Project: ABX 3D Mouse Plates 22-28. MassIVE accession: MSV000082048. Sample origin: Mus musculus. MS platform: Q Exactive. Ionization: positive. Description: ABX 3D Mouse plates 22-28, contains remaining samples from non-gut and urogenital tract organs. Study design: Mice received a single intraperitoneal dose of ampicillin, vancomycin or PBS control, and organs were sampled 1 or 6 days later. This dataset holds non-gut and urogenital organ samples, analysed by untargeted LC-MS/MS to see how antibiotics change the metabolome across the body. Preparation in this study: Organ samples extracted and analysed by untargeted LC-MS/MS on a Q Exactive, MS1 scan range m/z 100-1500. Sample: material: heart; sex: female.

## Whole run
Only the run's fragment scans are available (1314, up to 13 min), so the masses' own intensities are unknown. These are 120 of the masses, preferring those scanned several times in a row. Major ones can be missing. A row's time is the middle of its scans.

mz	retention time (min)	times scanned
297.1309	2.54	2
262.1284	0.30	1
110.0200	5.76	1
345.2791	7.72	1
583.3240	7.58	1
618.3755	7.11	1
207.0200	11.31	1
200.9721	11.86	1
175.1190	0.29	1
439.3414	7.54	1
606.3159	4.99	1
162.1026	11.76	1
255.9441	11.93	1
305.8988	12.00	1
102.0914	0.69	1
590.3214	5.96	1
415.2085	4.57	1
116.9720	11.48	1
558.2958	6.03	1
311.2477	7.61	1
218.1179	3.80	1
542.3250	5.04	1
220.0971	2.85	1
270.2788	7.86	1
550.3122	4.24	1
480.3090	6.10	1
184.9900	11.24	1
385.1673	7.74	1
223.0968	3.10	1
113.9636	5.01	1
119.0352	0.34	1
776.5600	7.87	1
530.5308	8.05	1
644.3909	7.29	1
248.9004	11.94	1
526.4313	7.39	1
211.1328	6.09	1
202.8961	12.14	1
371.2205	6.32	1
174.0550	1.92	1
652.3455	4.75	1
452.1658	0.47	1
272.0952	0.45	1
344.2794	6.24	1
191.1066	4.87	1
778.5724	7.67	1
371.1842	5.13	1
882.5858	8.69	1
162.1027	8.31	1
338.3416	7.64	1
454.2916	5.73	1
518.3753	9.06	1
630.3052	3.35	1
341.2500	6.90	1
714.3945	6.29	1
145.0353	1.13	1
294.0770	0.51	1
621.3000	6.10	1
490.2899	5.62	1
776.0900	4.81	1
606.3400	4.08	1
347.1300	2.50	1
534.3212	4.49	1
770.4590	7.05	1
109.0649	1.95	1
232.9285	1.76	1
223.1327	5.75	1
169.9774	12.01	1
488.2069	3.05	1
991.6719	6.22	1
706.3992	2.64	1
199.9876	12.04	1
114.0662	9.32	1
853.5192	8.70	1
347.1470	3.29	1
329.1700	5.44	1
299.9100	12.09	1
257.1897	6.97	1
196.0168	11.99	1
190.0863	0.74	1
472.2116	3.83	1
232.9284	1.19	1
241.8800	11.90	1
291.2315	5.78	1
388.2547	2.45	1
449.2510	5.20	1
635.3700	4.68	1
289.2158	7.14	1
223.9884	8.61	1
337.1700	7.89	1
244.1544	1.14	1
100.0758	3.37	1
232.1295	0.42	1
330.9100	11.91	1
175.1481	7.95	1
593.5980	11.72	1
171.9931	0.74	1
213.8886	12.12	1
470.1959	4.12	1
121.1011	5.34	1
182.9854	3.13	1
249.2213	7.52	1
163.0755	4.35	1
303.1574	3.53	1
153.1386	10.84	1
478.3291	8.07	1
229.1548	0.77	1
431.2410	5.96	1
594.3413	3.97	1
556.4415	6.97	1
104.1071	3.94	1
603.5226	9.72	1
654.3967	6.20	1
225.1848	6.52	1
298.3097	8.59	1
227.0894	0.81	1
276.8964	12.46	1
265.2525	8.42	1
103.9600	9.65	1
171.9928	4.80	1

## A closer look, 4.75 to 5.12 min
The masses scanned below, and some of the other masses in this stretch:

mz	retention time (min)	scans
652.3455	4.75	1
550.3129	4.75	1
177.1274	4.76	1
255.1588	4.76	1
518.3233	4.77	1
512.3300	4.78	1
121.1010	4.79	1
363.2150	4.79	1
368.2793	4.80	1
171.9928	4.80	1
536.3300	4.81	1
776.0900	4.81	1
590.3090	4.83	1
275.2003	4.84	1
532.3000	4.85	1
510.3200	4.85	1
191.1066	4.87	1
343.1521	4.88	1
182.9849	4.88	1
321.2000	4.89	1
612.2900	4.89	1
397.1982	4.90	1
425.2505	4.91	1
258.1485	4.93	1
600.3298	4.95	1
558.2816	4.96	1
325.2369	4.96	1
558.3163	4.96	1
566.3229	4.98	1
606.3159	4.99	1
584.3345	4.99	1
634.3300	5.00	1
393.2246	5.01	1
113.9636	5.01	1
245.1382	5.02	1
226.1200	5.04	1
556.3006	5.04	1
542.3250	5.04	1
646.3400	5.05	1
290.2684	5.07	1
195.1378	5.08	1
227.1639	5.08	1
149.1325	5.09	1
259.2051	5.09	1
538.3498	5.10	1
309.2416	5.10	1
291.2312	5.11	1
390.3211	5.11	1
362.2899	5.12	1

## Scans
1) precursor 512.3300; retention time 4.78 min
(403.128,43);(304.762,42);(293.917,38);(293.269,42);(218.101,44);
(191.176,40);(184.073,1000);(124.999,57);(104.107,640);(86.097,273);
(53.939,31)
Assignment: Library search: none. No formula scored well. Small ions: 104.107 C5H14NO+, 86.097 C5H12N+. Often a marker: 104.107 (choline); isomers are possible.

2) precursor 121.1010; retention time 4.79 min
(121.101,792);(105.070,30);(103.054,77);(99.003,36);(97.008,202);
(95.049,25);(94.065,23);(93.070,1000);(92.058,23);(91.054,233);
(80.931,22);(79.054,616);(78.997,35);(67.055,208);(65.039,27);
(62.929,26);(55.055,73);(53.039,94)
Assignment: The ion is C9H13+. Confidence 1.00.
Peaks: 53.039 C4H5+ (C5H8 lost) | 55.055 C4H7+ (C5H6 lost) | 67.055 C5H7+ (C4H6 lost) | 79.054 C6H7+ (C3H6 lost) | 91.054 C7H7+ (C2H6 lost) | 93.070 C7H9+ (C2H4 lost) | 121.101 C9H13+ (precursor)

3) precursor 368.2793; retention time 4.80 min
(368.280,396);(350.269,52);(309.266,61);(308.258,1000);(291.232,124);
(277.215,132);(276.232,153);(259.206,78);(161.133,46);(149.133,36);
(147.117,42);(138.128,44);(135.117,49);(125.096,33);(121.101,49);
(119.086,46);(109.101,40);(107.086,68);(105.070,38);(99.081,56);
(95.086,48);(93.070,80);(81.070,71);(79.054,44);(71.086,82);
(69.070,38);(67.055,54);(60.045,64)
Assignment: The ion is C21H38NO4+. Confidence 1.00.
Peaks: 60.045 C2H6NO+ | 67.055 C5H7+ | 71.086 C5H11+ | 79.054 C6H7+ | 81.070 C6H9+ | 93.070 C7H9+ | 95.086 C7H11+ | 99.081 C6H11O+ | 107.086 C8H11+ | 109.101 C8H13+ | 119.086 C9H11+ | 121.101 C9H13+ | 135.117 C10H15+ | 138.128 C9H16N+ | 147.117 C11H15+ | 161.133 C12H17+ | 259.206 C18H27O+ | 276.232 C18H30NO+ (C3H8O3 lost) | 291.232 C19H31O2+ (C2H7NO2 lost) | 308.258 C19H34NO2+ (C2H4O2 lost) | 350.269 C21H36NO3+ (H2O lost) | 368.280 C21H38NO4+ (precursor)

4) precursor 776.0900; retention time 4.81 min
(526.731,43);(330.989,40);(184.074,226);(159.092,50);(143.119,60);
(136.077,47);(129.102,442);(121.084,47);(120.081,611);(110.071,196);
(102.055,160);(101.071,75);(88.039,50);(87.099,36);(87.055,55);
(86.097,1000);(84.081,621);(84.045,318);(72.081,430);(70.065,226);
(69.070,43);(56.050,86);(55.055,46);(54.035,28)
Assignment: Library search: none. No formula scored well. Small ions: 129.102 C6H13N2O+, 120.081 C8H10N+, 110.071 C5H8N3+, 102.055 C4H8NO2+, 101.071 C4H9N2O+, 87.055 C3H7N2O+, 86.097 C5H12N+, 84.081 C5H10N+, 84.045 C4H6NO+, 72.081 C4H10N+, 70.065 C4H8N+, 56.050 C3H6N+. Often a marker: 120.081 (phenylalanine immonium), 110.071 (histidine immonium), 84.081 (lysine or pipecolate immonium); isomers are possible.

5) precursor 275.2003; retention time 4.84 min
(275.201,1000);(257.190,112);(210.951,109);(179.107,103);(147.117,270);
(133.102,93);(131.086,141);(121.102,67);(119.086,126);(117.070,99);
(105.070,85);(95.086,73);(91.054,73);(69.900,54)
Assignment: The ion is C18H27O2+. Confidence 1.00.
Peaks: 91.054 C7H7+ | 95.086 C7H11+ | 105.070 C8H9+ | 117.070 C9H9+ | 119.086 C9H11+ | 121.102 C9H13+ | 131.086 C10H11+ | 133.102 C10H13+ | 147.117 C11H15+ | 179.107 C11H15O2+ (C7H12 lost) | 257.190 C18H25O+ (H2O lost) | 275.201 C18H27O2+ (precursor)

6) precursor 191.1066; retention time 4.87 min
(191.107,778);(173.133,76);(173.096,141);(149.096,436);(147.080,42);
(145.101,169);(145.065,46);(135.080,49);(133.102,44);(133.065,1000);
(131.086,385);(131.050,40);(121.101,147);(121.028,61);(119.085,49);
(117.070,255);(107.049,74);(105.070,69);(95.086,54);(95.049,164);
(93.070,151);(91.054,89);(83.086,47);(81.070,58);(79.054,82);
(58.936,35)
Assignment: The ion is C12H15O2+. Confidence 1.00.
Peaks: 79.054 C6H7+ | 81.070 C6H9+ | 83.086 C6H11+ | 91.054 C7H7+ | 93.070 C7H9+ (C5H6O2 lost) | 95.049 C6H7O+ (C6H8O lost) | 95.086 C7H11+ (C5H4O2 lost) | 105.070 C8H9+ (C4H6O2 lost) | 107.049 C7H7O+ (C5H8O lost) | 117.070 C9H9+ (C3H6O2 lost) | 119.085 C9H11+ (C3H4O2 lost) | 121.028 C7H5O2+ (C5H10 lost) | 121.101 C9H13+ (C3H2O2 lost) | 131.086 C10H11+ (C2H4O2 lost) | 133.065 C9H9O+ (C3H6O lost) | 133.102 C10H13+ (C2H2O2 lost) | 135.080 C9H11O+ (C3H4O lost) | 145.065 C10H9O+ (C2H6O lost) | 145.101 C11H13+ (CH2O2 lost) | 147.080 C10H11O+ (C2H4O lost) | 149.096 C10H13O+ (C2H2O lost) | 173.096 C12H13O+ (H2O lost) | 191.107 C12H15O2+ (precursor)
Candidates for C12H16O3 [M+H-H2O]+, with the chance of each: CC(=O)CCCC=CC1CC=CC(=O)O1 (in silico) (0.04) | 1-[(2R,5S)-5-(furan-3-yl)-2-methyloxolan-2-yl]propan-2-one, CC(=O)CC1(C)CCC(c2ccoc2)O1 (0.04) | 2-[4-oxo-5-[(Z)-pent-2-enyl]cyclopent-2-en-1-yl]acetic acid, CCC=CCC1C(=O)C=CC1CC(=O)O (0.04) | none of these (0.88)

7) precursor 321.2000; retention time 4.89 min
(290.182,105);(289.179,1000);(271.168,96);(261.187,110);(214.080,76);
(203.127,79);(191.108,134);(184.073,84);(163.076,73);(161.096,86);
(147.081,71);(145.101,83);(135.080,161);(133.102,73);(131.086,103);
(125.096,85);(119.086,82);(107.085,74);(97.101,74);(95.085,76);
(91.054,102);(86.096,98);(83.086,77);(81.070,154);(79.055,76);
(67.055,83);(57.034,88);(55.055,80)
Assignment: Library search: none. No formula scored well. Small ions: 145.101 C11H13+, 133.102 C10H13+, 131.086 C10H11+, 125.096 C8H13O+, 119.086 C9H11+, 107.085 C8H11+, 97.101 C7H13+, 95.085 C7H11+, 91.054 C7H7+, 86.096 C5H12N+, 83.086 C6H11+, 81.070 C6H9+, 79.055 C6H7+, 67.055 C5H7+, 57.034 C3H5O+, 55.055 C4H7+.

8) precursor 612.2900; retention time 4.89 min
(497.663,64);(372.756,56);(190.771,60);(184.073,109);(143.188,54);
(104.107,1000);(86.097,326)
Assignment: Ion formula probably C28H48NNaO10P+. Confidence 0.66.
Peaks: 86.097 C5H12N+ | 104.107 C5H14NO+

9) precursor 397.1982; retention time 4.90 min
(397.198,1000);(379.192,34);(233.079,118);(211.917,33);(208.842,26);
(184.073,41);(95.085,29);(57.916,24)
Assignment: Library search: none. Tentative formulas, best first: C17H34O8P+, score 0.74; C22H30NaO5+, score 0.23. The first would be C17H33O8P as [M+H]+. Assuming C17H34O8P+: assigned ions: 233.079 C6H18O7P+, 95.085 C7H11+.

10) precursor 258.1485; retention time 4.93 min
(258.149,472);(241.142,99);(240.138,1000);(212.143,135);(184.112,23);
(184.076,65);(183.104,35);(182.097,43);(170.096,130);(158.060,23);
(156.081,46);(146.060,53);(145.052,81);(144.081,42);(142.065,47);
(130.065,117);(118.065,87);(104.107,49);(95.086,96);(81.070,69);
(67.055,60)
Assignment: C16H20NO2+; most likely C16H19NO2 as [M+H]+. No structure assigned. Confidence 0.82.
Peaks: 67.055 C5H7+ | 81.070 C6H9+ | 95.086 C7H11+ | 104.107 C5H14NO+ | 118.065 C8H8N+ | 130.065 C9H8N+ | 142.065 C10H8N+ | 144.081 C10H10N+ | 146.060 C9H8NO+ | 156.081 C11H10N+ | 170.096 C12H12N+ (C4H8O2 lost) | 182.097 C13H12N+ (C3H8O2 lost) | 184.076 C12H10NO+ (C4H10O lost) | 212.143 C15H18N+ (CH2O2 lost) | 240.138 C16H18NO+ (H2O lost) | 258.149 C16H20NO2+ (precursor)

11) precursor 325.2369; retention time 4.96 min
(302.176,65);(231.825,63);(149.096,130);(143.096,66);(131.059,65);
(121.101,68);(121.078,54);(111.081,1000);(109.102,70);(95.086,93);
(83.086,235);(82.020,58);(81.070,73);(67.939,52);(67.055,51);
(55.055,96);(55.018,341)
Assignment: The ion is C19H33O4+. Confidence 0.95.
Peaks: 55.018 C3H3O+ | 55.055 C4H7+ | 67.055 C5H7+ | 81.070 C6H9+ | 83.086 C6H11+ | 95.086 C7H11+ | 109.102 C8H13+ | 111.081 C7H11O+ | 121.101 C9H13+ | 149.096 C10H13O+

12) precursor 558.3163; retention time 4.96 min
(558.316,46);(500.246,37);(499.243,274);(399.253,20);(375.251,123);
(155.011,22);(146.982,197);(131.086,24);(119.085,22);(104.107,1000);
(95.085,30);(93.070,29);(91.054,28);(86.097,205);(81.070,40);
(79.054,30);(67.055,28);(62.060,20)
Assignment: C26H50NNaO8P+; most likely C26H50NO8P as [M+Na]+. No structure assigned. Confidence 0.97. Likely class: Glycerophospholipids.
Peaks: 81.070 C6H9+ | 86.097 C5H12N+ | 104.107 C5H14NO+ | 146.982 C2H5NaO4P+ | 375.251 C21H36NaO4+ | 499.243 C23H41NaO8P+ (C3H9N lost) | 558.316 C26H50NNaO8P+ (precursor)

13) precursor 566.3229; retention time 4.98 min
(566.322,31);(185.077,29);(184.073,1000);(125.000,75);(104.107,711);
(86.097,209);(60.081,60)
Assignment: The ion is C28H50NNaO7P+. Confidence 0.98. Likely class: Glycerophospholipids.
Peaks: 60.081 C3H10N+ | 86.097 C5H12N+ | 104.107 C5H14NO+ | 566.322 C28H50NNaO7P+ (precursor)

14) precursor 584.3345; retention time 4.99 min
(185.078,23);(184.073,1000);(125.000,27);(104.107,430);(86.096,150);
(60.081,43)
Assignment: Tentatively the lipid LPC 22:6;O (C30H50NO8P, [M+H]+). Confidence 0.58.
Peaks: 60.081 C3H10N+ | 86.096 C5H12N+ | 104.107 C5H14NO+ | 184.073 C5H15NO4P+

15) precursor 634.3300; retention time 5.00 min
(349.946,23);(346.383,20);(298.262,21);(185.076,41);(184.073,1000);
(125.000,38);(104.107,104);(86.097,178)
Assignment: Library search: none. No formula scored well. Small ions: 104.107 C5H14NO+, 86.097 C5H12N+.

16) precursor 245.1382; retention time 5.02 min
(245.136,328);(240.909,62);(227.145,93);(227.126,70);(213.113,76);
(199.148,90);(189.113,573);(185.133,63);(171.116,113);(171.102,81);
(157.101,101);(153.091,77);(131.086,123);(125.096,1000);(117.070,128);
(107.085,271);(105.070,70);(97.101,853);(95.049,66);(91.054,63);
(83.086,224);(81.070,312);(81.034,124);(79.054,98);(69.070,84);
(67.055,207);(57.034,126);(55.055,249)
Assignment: The ion is C12H21O5+. Confidence 1.00.
Peaks: 55.055 C4H7+ | 57.034 C3H5O+ | 67.055 C5H7+ | 69.070 C5H9+ | 79.054 C6H7+ | 81.034 C5H5O+ | 81.070 C6H9+ | 83.086 C6H11+ | 91.054 C7H7+ | 95.049 C6H7O+ | 97.101 C7H13+ | 105.070 C8H9+ | 107.085 C8H11+ | 117.070 C9H9+ | 125.096 C8H13O+ | 131.086 C10H11+ | 153.091 C9H13O2+ (C3H8O3 lost) | 171.102 C9H15O3+ (C3H6O2 lost) | 189.113 C9H17O4+ (C3H4O lost) | 245.136 C12H21O5+ (precursor)

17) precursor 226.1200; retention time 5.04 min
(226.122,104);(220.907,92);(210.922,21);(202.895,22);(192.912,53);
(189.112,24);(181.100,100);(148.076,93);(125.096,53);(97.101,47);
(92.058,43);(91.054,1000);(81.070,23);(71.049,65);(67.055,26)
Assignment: The ion is C15H16NO+. Confidence 0.92.
Peaks: 71.049 C4H7O+ | 91.054 C7H7+ | 148.076 C9H10NO+ (C6H6 lost) | 181.100 C14H13+ (CH3NO lost) | 226.122 C15H16NO+ (precursor)

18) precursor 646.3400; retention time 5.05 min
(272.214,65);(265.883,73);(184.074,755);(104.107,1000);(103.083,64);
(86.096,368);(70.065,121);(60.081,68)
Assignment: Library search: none. Tentative formulas, best first: C29H53NNaO13+, score 0.28. Small ions: 104.107 C5H14NO+, 86.096 C5H12N+, 70.065 C4H8N+, 60.081 C3H10N+. Often a marker: 104.107 (choline); isomers are possible.

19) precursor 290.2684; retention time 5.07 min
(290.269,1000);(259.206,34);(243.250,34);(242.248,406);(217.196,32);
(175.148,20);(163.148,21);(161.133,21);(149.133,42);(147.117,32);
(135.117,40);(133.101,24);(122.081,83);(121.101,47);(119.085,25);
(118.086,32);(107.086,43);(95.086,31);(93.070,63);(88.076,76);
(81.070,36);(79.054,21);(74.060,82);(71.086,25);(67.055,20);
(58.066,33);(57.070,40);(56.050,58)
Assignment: C16H36NO3+; most likely C16H35NO3 as [M+H]+. No structure assigned. Confidence 0.84. Likely class: Organonitrogen compounds.
Peaks: 56.050 C3H6N+ | 57.070 C4H9+ | 58.066 C3H8N+ | 67.055 C5H7+ | 71.086 C5H11+ | 74.060 C3H8NO+ | 79.054 C6H7+ | 81.070 C6H9+ | 88.076 C4H10NO+ | 93.070 C7H9+ | 95.086 C7H11+ | 107.086 C8H11+ | 118.086 C5H12NO2+ | 119.085 C9H11+ | 121.101 C9H13+ | 122.081 C4H12NO3+ | 133.101 C10H13+ | 135.117 C10H15+ | 147.117 C11H15+ | 149.133 C11H17+ | 242.248 C15H32NO+ (CH4O2 lost) | 290.269 C16H36NO3+ (precursor)
Candidates for C16H35NO3 [M+H]+, with the chance of each: N,N-bis(2-hydroxyethyl)dodecan-1-amine oxide, CCCCCCCCCCCC[N+]([O-])(CCO)CCO (0.49) | none of these (0.51)

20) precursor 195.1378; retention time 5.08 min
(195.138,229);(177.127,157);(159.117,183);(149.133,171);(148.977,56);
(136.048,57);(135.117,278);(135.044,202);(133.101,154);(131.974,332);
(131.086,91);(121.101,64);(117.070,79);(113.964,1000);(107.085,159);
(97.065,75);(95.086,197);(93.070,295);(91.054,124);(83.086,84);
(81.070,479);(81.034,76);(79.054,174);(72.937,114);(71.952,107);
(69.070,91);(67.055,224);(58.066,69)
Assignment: The ion is C12H19O2+. Confidence 1.00.
Peaks: 67.055 C5H7+ | 69.070 C5H9+ | 79.054 C6H7+ | 81.034 C5H5O+ | 81.070 C6H9+ | 83.086 C6H11+ | 91.054 C7H7+ | 93.070 C7H9+ | 95.086 C7H11+ | 97.065 C6H9O+ (C6H10O lost) | 107.085 C8H11+ (C4H8O2 lost) | 117.070 C9H9+ | 121.101 C9H13+ (C3H6O2 lost) | 131.086 C10H11+ | 133.101 C10H13+ (C2H6O2 lost) | 135.117 C10H15+ (C2H4O2 lost) | 149.133 C11H17+ (CH2O2 lost) | 159.117 C12H15+ (2 H2O lost) | 177.127 C12H17O+ (H2O lost) | 195.138 C12H19O2+ (precursor)

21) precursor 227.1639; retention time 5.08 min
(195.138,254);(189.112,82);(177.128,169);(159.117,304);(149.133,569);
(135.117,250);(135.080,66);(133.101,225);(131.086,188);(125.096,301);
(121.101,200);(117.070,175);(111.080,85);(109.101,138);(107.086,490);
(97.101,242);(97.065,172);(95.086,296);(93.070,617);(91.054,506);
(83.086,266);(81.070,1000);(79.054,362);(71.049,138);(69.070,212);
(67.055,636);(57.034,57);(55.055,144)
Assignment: Level 3: related to the [M+H-H2O]+ ion of Dodecanedioic acid, O=C(O)CCCCCCCCCCC(=O)O, with +CH2 (+14.0157 Da). Ion formula C13H23O3+. The formula is firmer than the structure.
Peaks: 55.055 C4H7+ | 57.034 C3H5O+ | 67.055 C5H7+ | 69.070 C5H9+ | 71.049 C4H7O+ | 79.054 C6H7+ | 81.070 C6H9+ | 83.086 C6H11+ | 91.054 C7H7+ | 93.070 C7H9+ | 95.086 C7H11+ | 97.065 C6H9O+ | 97.101 C7H13+ | 107.086 C8H11+ | 109.101 C8H13+ | 111.080 C7H11O+ | 117.070 C9H9+ | 121.101 C9H13+ | 125.096 C8H13O+ | 131.086 C10H11+ | 133.101 C10H13+ | 135.117 C10H15+ (C3H8O3 lost) | 149.133 C11H17+ (C2H6O3 lost) | 159.117 C12H15+

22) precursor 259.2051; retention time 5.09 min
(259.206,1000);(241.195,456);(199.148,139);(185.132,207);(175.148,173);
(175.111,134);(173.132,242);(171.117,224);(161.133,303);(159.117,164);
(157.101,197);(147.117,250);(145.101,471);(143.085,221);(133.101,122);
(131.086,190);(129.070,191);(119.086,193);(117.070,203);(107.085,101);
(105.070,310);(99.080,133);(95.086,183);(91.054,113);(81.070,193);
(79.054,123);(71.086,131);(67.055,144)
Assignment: The ion is C18H27O+. Confidence 1.00. Likely class: Fatty Acyls.
Peaks: 67.055 C5H7+ | 71.086 C5H11+ | 79.054 C6H7+ | 81.070 C6H9+ | 91.054 C7H7+ | 95.086 C7H11+ | 99.080 C6H11O+ | 105.070 C8H9+ | 107.085 C8H11+ | 117.070 C9H9+ | 119.086 C9H11+ | 129.070 C10H9+ | 131.086 C10H11+ | 133.101 C10H13+ | 143.085 C11H11+ | 145.101 C11H13+ | 147.117 C11H15+ | 157.101 C12H13+ | 159.117 C12H15+ | 161.133 C12H17+ (C6H10O lost) | 171.117 C13H15+ (C5H12O lost) | 173.132 C13H17+ (C5H10O lost) | 175.111 C12H15O+ (C6H12 lost) | 175.148 C13H19+ (C5H8O lost) | 185.132 C14H17+ (C4H10O lost) | 199.148 C15H19+ (C3H8O lost) | 241.195 C18H25+ (H2O lost) | 259.206 C18H27O+ (precursor)

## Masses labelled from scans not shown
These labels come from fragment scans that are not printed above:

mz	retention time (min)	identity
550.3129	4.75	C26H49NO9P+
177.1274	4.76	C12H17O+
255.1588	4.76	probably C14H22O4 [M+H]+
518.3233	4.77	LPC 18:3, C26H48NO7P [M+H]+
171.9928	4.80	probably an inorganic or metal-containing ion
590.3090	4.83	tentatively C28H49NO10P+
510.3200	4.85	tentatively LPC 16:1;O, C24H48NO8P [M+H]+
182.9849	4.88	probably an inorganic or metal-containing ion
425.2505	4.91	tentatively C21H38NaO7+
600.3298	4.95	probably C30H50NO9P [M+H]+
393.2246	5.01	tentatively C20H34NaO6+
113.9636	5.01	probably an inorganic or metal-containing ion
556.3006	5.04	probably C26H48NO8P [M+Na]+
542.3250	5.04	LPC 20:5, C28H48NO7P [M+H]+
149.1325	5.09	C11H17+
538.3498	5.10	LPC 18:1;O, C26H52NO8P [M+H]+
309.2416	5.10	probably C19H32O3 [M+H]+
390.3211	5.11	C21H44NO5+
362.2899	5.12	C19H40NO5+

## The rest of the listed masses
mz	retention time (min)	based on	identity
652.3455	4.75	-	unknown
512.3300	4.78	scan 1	unknown
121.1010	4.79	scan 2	C9H13+
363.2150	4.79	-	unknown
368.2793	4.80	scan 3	C21H38NO4+
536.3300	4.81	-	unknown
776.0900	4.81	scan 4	unknown
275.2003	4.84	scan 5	C18H27O2+
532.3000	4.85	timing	probably [M+Na]+ of the molecule that gives 510.3200 (tentatively LPC 16:1;O)
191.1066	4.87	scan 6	C12H15O2+
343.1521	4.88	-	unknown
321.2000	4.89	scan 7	unknown
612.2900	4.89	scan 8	tentatively C28H48NNaO10P+
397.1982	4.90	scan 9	unknown
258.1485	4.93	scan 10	probably C16H19NO2 [M+H]+
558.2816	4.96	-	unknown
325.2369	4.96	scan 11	C19H33O4+
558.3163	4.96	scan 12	probably C26H50NO8P [M+Na]+
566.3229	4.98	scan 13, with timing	C28H50NNaO7P+, though it may just be [M+H-H2O]+ of the molecule that gives 584.3345 (tentatively LPC 22:6;O)
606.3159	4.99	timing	probably [M+Na]+ of the molecule that gives 584.3345 (tentatively LPC 22:6;O)
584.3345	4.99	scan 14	tentatively LPC 22:6;O, C30H50NO8P [M+H]+
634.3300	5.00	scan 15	unknown
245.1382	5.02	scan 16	C12H21O5+
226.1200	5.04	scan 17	C15H16NO+
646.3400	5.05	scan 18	unknown
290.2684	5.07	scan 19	probably C16H35NO3 [M+H]+
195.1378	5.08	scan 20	C12H19O2+
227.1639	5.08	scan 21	C13H23O3+
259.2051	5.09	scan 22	C18H27O+
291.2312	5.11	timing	probably [M+H-H2O]+ of the molecule that gives 309.2416 (C19H32O3)

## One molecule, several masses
- At 4.85 min, 2 masses probably come from one molecule, tentatively LPC 16:1;O (C24H48NO8P): 510.3200 [M+H]+ and 532.3000 [M+Na]+.
- At 4.99 min, 2 masses probably come from one molecule, tentatively LPC 22:6;O (C30H50NO8P): 584.3345 [M+H]+ and 606.3159 [M+Na]+.
- At 5.10 min, 2 masses probably come from one molecule, C19H32O3: 309.2416 [M+H]+ and 291.2312 [M+H-H2O]+.